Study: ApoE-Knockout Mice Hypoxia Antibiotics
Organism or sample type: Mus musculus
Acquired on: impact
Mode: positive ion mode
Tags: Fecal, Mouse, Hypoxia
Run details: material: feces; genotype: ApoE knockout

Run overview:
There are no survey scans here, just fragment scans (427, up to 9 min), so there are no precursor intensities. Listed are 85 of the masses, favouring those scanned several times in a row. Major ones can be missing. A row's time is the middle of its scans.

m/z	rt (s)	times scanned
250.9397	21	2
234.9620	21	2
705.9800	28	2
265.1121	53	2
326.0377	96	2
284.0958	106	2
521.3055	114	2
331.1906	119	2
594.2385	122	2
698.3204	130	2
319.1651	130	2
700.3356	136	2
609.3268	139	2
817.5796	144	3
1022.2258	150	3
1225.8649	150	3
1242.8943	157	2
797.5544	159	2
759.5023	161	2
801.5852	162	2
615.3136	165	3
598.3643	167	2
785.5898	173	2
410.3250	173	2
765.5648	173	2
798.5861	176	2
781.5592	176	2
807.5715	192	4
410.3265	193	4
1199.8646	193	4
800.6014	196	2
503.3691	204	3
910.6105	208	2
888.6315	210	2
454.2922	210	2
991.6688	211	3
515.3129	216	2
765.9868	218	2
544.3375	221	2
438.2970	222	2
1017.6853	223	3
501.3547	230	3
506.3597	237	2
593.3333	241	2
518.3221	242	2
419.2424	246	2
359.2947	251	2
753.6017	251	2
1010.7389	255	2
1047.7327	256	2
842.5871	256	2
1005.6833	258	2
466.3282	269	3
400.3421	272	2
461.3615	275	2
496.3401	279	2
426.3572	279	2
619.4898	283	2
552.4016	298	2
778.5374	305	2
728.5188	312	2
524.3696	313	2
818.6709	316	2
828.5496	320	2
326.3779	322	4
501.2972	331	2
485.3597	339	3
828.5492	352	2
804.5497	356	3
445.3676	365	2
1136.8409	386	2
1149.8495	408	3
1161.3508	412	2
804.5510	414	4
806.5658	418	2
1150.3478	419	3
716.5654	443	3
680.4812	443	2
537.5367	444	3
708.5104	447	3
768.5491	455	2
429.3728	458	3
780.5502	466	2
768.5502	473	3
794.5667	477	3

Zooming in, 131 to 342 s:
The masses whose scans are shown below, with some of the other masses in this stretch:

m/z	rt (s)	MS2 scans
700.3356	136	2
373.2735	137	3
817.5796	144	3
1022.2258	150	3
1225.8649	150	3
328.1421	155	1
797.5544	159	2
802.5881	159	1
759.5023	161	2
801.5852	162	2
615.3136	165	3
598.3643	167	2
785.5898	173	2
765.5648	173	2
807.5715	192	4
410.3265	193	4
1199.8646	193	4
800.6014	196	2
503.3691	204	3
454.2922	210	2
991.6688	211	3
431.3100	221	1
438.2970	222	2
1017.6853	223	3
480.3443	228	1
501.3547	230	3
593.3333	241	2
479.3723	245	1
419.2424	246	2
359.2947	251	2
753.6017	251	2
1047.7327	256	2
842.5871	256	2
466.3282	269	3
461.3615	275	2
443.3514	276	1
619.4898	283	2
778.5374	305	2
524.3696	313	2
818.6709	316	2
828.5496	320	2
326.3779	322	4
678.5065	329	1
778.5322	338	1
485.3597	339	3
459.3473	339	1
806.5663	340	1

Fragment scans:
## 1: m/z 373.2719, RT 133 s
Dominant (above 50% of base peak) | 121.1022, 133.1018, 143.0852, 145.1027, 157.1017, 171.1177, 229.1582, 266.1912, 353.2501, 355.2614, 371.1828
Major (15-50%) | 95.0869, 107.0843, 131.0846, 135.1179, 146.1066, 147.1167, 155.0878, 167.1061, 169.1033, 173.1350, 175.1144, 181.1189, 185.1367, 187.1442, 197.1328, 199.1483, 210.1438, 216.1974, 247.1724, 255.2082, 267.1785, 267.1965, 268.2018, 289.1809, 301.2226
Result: Composition C24H37O3+; not identified further.
Assigned peaks:
  355.2614 C24H35O2+
  289.1809 C18H25O3+
  267.1965 C16H27O3+
  229.1582 C16H21O+
  199.1483 C15H19+
  197.1328 C15H17+
  171.1177 C13H15+
  167.1061 C10H15O2+
  157.1017 C12H13+
  147.1167 C11H15+
  145.1027 C11H13+
  143.0852 C11H11+
  135.1179 C10H15+
  133.1018 C10H13+
  131.0846 C10H11+
  121.1022 C9H13+
  107.0843 C8H11+
  95.0869 C7H11+

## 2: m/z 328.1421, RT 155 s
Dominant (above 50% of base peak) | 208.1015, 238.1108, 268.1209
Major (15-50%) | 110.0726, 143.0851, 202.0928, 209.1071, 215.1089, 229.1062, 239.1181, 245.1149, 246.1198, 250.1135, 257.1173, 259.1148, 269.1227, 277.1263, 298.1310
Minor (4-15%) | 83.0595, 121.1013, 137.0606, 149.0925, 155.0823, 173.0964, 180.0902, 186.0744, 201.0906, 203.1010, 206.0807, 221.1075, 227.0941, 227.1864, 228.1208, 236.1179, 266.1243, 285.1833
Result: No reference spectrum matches. No confident formula. Mass differences fit CH2O to 298.1310, C2H4O2 to 268.1209. Fragments with one fitting formula: 121.1013 C9H13+.

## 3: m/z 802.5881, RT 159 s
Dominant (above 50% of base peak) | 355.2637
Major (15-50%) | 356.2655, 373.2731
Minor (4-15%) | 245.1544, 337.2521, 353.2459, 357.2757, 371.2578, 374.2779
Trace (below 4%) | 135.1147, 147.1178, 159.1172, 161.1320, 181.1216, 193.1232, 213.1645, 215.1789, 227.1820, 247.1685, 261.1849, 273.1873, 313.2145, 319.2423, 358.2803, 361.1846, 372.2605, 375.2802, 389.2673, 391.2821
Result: Best ion formula, uncertain: C48H81O9+. What was isolated is the M+1 isotope of that ion.

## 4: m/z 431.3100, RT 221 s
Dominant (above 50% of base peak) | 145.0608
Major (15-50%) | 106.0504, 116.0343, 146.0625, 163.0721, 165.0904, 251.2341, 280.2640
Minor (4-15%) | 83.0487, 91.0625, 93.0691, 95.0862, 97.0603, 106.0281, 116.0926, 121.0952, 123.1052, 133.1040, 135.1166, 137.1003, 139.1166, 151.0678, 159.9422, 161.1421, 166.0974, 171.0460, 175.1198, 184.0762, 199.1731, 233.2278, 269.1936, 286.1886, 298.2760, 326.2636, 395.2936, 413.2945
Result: Likely formula C22H42N2O6 ([M+H]+, ion C22H43N2O6+). A better scan would help confirm this.
Assigned peaks:
  395.2936 C22H39N2O4+
  298.2760 C18H36NO2+
  280.2640 C18H34NO+
  233.2278 C17H29+
  184.0762 C12H10NO+
  165.0904 C10H13O2+
  163.0721 C5H11N2O4+
  145.0608 C5H9N2O3+
  135.1166 C10H15+
  116.0343 C4H6NO3+
  106.0504 C3H8NO3+
  106.0281 C6H4NO+
  95.0862 C7H11+
  93.0691 C7H9+
  83.0487 C5H7O+

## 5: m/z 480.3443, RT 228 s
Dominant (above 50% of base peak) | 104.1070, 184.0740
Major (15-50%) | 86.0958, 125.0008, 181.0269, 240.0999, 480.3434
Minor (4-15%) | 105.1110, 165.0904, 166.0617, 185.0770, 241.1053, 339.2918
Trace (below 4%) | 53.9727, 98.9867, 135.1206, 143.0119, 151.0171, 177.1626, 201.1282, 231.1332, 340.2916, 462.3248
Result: Likely formula C24H50NO6P ([M+H]+, ion C24H51NO6P+). Class: Glycerophospholipids.
Assigned peaks:
  480.3434 precursor
  339.2918 C21H39O3+
  240.0999 C8H19NO5P+
  184.0740 C5H15NO4P+
  181.0269 C5H10O5P+
  166.0617 C5H13NO3P+
  165.0904 C10H13O2+
  125.0008 C2H6O4P+
  104.1070 C5H14NO+
  86.0958 C5H12N+

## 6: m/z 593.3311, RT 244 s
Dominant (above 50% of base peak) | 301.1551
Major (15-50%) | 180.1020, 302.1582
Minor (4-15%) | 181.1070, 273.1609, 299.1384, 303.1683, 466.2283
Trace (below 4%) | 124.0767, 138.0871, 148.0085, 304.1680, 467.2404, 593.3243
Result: Likely formula C33H44N4O6 ([M+H]+, ion C33H45N4O6+).
Assigned peaks:
  301.1551 C17H21N2O3+
  299.1384 C17H19N2O3+
  273.1609 C16H21N2O2+
  180.1020 C10H14NO2+
Ranked candidates for C33H44N4O6 [M+H]+:
  Urobilinogen, CCC1=C(C)C(Cc2[nH]c(Cc3[nH]c(CC4NC(=O)C(C)=C4CC)c(C)c3CCC(=O)O)c(CCC(=O)O)c2C)NC1=O: 0.45
  not listed: 0.55

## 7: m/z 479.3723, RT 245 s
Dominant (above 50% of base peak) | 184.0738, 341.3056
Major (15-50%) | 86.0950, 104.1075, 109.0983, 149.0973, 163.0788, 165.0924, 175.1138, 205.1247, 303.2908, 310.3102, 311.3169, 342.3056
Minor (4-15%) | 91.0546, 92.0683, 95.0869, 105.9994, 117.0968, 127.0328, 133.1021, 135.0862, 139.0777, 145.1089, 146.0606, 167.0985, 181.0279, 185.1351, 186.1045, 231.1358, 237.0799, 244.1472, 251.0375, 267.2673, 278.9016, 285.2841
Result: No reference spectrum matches. No confident formula. Fragments with one fitting formula: 149.0973 C10H13O+, 133.1021 C10H13+, 104.1075 C5H14NO+, 95.0869 C7H11+, 91.0546 C7H7+.

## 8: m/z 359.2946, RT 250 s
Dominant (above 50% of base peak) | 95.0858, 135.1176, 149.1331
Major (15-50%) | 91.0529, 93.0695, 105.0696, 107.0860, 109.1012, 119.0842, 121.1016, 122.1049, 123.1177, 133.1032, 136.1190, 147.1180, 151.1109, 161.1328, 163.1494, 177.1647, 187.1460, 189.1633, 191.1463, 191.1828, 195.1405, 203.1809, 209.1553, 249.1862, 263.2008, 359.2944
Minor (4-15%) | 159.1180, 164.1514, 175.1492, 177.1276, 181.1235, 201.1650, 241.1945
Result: Composition C24H39O2+; not identified further.
Assigned peaks:
  359.2944 precursor
  263.2008 C17H27O2+
  249.1862 C16H25O2+
  241.1945 C18H25+
  209.1553 C13H21O2+
  203.1809 C15H23+
  201.1650 C15H21+
  189.1633 C14H21+
  181.1235 C11H17O2+
  177.1647 C13H21+
  177.1276 C12H17O+
  175.1492 C13H19+
  163.1494 C12H19+
  161.1328 C12H17+
  159.1180 C12H15+
  151.1109 C10H15O+
  149.1331 C11H17+
  147.1180 C11H15+
  135.1176 C10H15+
  123.1177 C9H15+
  121.1016 C9H13+
  109.1012 C8H13+
  107.0860 C8H11+
  105.0696 C8H9+
  95.0858 C7H11+
  93.0695 C7H9+

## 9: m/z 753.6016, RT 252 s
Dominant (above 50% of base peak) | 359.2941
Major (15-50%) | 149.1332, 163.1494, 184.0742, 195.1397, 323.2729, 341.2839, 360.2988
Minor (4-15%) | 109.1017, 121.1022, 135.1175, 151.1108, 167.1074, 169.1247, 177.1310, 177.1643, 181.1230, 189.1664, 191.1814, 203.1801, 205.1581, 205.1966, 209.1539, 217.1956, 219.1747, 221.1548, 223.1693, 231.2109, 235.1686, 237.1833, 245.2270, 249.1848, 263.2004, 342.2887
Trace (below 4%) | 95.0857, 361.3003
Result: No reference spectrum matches. No confident formula. Fragments with one fitting formula: 163.1494 C12H19+, 149.1332 C11H17+, 135.1175 C10H15+, 121.1022 C9H13+, 109.1017 C8H13+.

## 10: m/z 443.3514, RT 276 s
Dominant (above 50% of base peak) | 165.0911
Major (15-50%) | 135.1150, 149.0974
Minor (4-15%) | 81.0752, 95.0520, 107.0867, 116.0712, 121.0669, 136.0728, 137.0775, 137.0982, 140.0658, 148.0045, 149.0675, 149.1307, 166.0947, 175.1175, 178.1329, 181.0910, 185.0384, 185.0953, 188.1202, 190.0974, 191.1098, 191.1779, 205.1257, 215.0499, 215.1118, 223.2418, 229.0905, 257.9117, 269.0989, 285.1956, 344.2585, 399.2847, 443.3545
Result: Composition C29H47O3+; not identified further.
Assigned peaks:
  443.3545 precursor
  223.2418 C16H31+
  185.0953 C13H13O+
  165.0911 C10H13O2+
  149.0974 C10H13O+
  107.0867 C8H11+

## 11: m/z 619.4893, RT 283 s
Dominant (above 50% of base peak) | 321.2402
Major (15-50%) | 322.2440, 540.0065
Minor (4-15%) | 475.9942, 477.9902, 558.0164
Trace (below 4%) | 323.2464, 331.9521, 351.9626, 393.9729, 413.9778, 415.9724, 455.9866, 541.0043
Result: Composition C36H68NaO6+; not identified further.
Assigned peaks:
  321.2402 C18H34NaO3+

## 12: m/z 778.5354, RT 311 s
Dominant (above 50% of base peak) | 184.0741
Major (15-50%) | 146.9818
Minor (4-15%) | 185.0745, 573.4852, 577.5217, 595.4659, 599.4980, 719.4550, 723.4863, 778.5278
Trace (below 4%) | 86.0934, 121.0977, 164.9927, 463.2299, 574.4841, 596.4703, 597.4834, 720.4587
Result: [M+H]+ of PC 36:6, C44H76NO8P.
Assigned peaks:
  577.5217 C37H69O4+
  184.0741 C5H15NO4P+

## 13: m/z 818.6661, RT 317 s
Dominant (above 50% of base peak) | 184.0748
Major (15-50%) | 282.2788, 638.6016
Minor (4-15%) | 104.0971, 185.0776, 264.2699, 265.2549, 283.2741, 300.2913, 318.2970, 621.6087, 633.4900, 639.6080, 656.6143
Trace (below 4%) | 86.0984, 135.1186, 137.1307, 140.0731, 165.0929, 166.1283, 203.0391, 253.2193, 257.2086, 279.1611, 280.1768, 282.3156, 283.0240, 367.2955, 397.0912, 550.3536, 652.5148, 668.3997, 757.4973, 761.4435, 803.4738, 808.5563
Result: Fragments are those of a phosphatidylcholine. Mass fits PC 38:0, C46H92NO8P, as [M+H]+. Sum composition; the individual chains are not resolved.
Assigned peaks:
  656.6143 C40H83NO3P+
  639.6080 C44H79O2+
  633.4900 C35H70O7P+
  300.2913 C18H38NO2+
  282.2788 C18H36NO+
  265.2549 C18H33O+
  264.2699 C18H34N+

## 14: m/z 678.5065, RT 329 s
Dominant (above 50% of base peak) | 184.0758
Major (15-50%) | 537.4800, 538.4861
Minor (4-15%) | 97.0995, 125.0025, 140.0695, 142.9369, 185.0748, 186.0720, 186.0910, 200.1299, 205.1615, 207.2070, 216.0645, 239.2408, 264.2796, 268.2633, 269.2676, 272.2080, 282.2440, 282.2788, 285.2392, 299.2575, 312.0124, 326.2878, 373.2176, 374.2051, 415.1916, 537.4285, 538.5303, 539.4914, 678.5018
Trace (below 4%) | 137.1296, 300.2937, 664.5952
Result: Composition C36H73NO8P+; not identified further.
Assigned peaks:
  678.5018 precursor
  537.4285 C29H62O6P+
  299.2575 C18H35O3+
  282.2788 C18H36NO+
  282.2440 C17H32NO2+
  268.2633 C17H34NO+
  200.1299 C10H18NO3+
  184.0758 C12H10NO+

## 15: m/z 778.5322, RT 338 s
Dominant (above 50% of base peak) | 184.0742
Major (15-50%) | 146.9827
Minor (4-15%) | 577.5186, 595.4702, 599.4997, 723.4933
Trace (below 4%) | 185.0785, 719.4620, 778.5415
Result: [M+H]+ of PC 36:6, C44H76NO8P.
Assigned peaks:
  778.5415 precursor
  723.4933 C41H72O8P+
  577.5186 C37H69O4+
  184.0742 C5H15NO4P+

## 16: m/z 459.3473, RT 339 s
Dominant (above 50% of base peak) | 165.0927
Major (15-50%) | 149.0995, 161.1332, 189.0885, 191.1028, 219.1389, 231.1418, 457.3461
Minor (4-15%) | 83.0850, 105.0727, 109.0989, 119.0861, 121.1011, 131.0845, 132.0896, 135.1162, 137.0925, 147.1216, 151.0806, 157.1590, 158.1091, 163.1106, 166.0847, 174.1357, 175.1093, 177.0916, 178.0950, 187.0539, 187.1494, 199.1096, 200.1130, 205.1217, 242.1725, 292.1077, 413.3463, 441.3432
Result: Composition C29H47O4+; not identified further.
Assigned peaks:
  219.1389 C14H19O2+
  205.1217 C13H17O2+
  187.1494 C14H19+
  177.0916 C11H13O2+
  165.0927 C10H13O2+
  161.1332 C12H17+
  157.1590 C10H21O+
  135.1162 C10H15+
  131.0845 C10H11+
  121.1011 C9H13+
  119.0861 C9H11+
  83.0850 C6H11+

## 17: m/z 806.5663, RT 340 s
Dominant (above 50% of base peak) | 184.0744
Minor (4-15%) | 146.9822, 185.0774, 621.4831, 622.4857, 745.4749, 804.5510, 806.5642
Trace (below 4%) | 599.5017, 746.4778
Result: Likely formula C46H80NO8P ([M+H]+, ion C46H81NO8P+). Class: Glycerophospholipids.
Assigned peaks:
  806.5642 precursor
  621.4831 C34H70O7P+
  184.0744 C5H15NO4P+

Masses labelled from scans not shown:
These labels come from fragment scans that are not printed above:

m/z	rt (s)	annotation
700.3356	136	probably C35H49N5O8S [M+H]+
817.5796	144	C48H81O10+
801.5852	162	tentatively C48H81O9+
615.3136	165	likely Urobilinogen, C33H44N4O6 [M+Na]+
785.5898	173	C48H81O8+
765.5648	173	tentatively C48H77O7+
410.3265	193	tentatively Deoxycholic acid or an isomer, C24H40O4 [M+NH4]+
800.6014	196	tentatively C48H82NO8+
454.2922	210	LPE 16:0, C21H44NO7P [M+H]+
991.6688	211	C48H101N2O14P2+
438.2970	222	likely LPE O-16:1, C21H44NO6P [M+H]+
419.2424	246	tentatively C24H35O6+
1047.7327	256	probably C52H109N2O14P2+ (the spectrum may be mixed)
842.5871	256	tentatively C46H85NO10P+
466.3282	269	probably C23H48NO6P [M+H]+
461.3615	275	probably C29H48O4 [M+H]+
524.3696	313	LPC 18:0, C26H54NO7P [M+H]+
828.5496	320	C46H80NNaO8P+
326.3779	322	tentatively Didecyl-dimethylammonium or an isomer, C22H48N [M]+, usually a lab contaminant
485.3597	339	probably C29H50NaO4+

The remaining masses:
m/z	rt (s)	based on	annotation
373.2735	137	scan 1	C24H37O3+
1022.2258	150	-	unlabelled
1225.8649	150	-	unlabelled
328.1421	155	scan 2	unlabelled
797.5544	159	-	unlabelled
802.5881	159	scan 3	perhaps an isotope peak of C48H81O9+
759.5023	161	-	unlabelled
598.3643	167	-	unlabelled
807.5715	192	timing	probably [2M+Na]+ of the molecule that gives 410.3265 (tentatively Deoxycholic acid or an isomer)
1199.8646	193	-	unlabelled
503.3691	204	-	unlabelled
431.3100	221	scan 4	probably C22H42N2O6 [M+H]+
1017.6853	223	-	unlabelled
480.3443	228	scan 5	probably C24H50NO6P [M+H]+
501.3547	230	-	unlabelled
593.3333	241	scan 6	probably C33H44N4O6 [M+H]+
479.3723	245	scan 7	unlabelled
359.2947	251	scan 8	C24H39O2+
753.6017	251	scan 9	unlabelled
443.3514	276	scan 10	C29H47O3+
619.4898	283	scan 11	C36H68NaO6+
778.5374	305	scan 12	PC 36:6, C44H76NO8P [M+H]+
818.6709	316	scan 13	PC 38:0, C46H92NO8P [M+H]+
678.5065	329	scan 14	C36H73NO8P+
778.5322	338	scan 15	PC 36:6, C44H76NO8P [M+H]+
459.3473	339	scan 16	C29H47O4+
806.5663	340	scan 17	probably C46H80NO8P [M+H]+

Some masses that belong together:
- At 193 s, 2 masses probably come from one molecule, tentatively Deoxycholic acid or an isomer (C24H40O4): 410.3265 [M+NH4]+ and 807.5715 [2M+Na]+.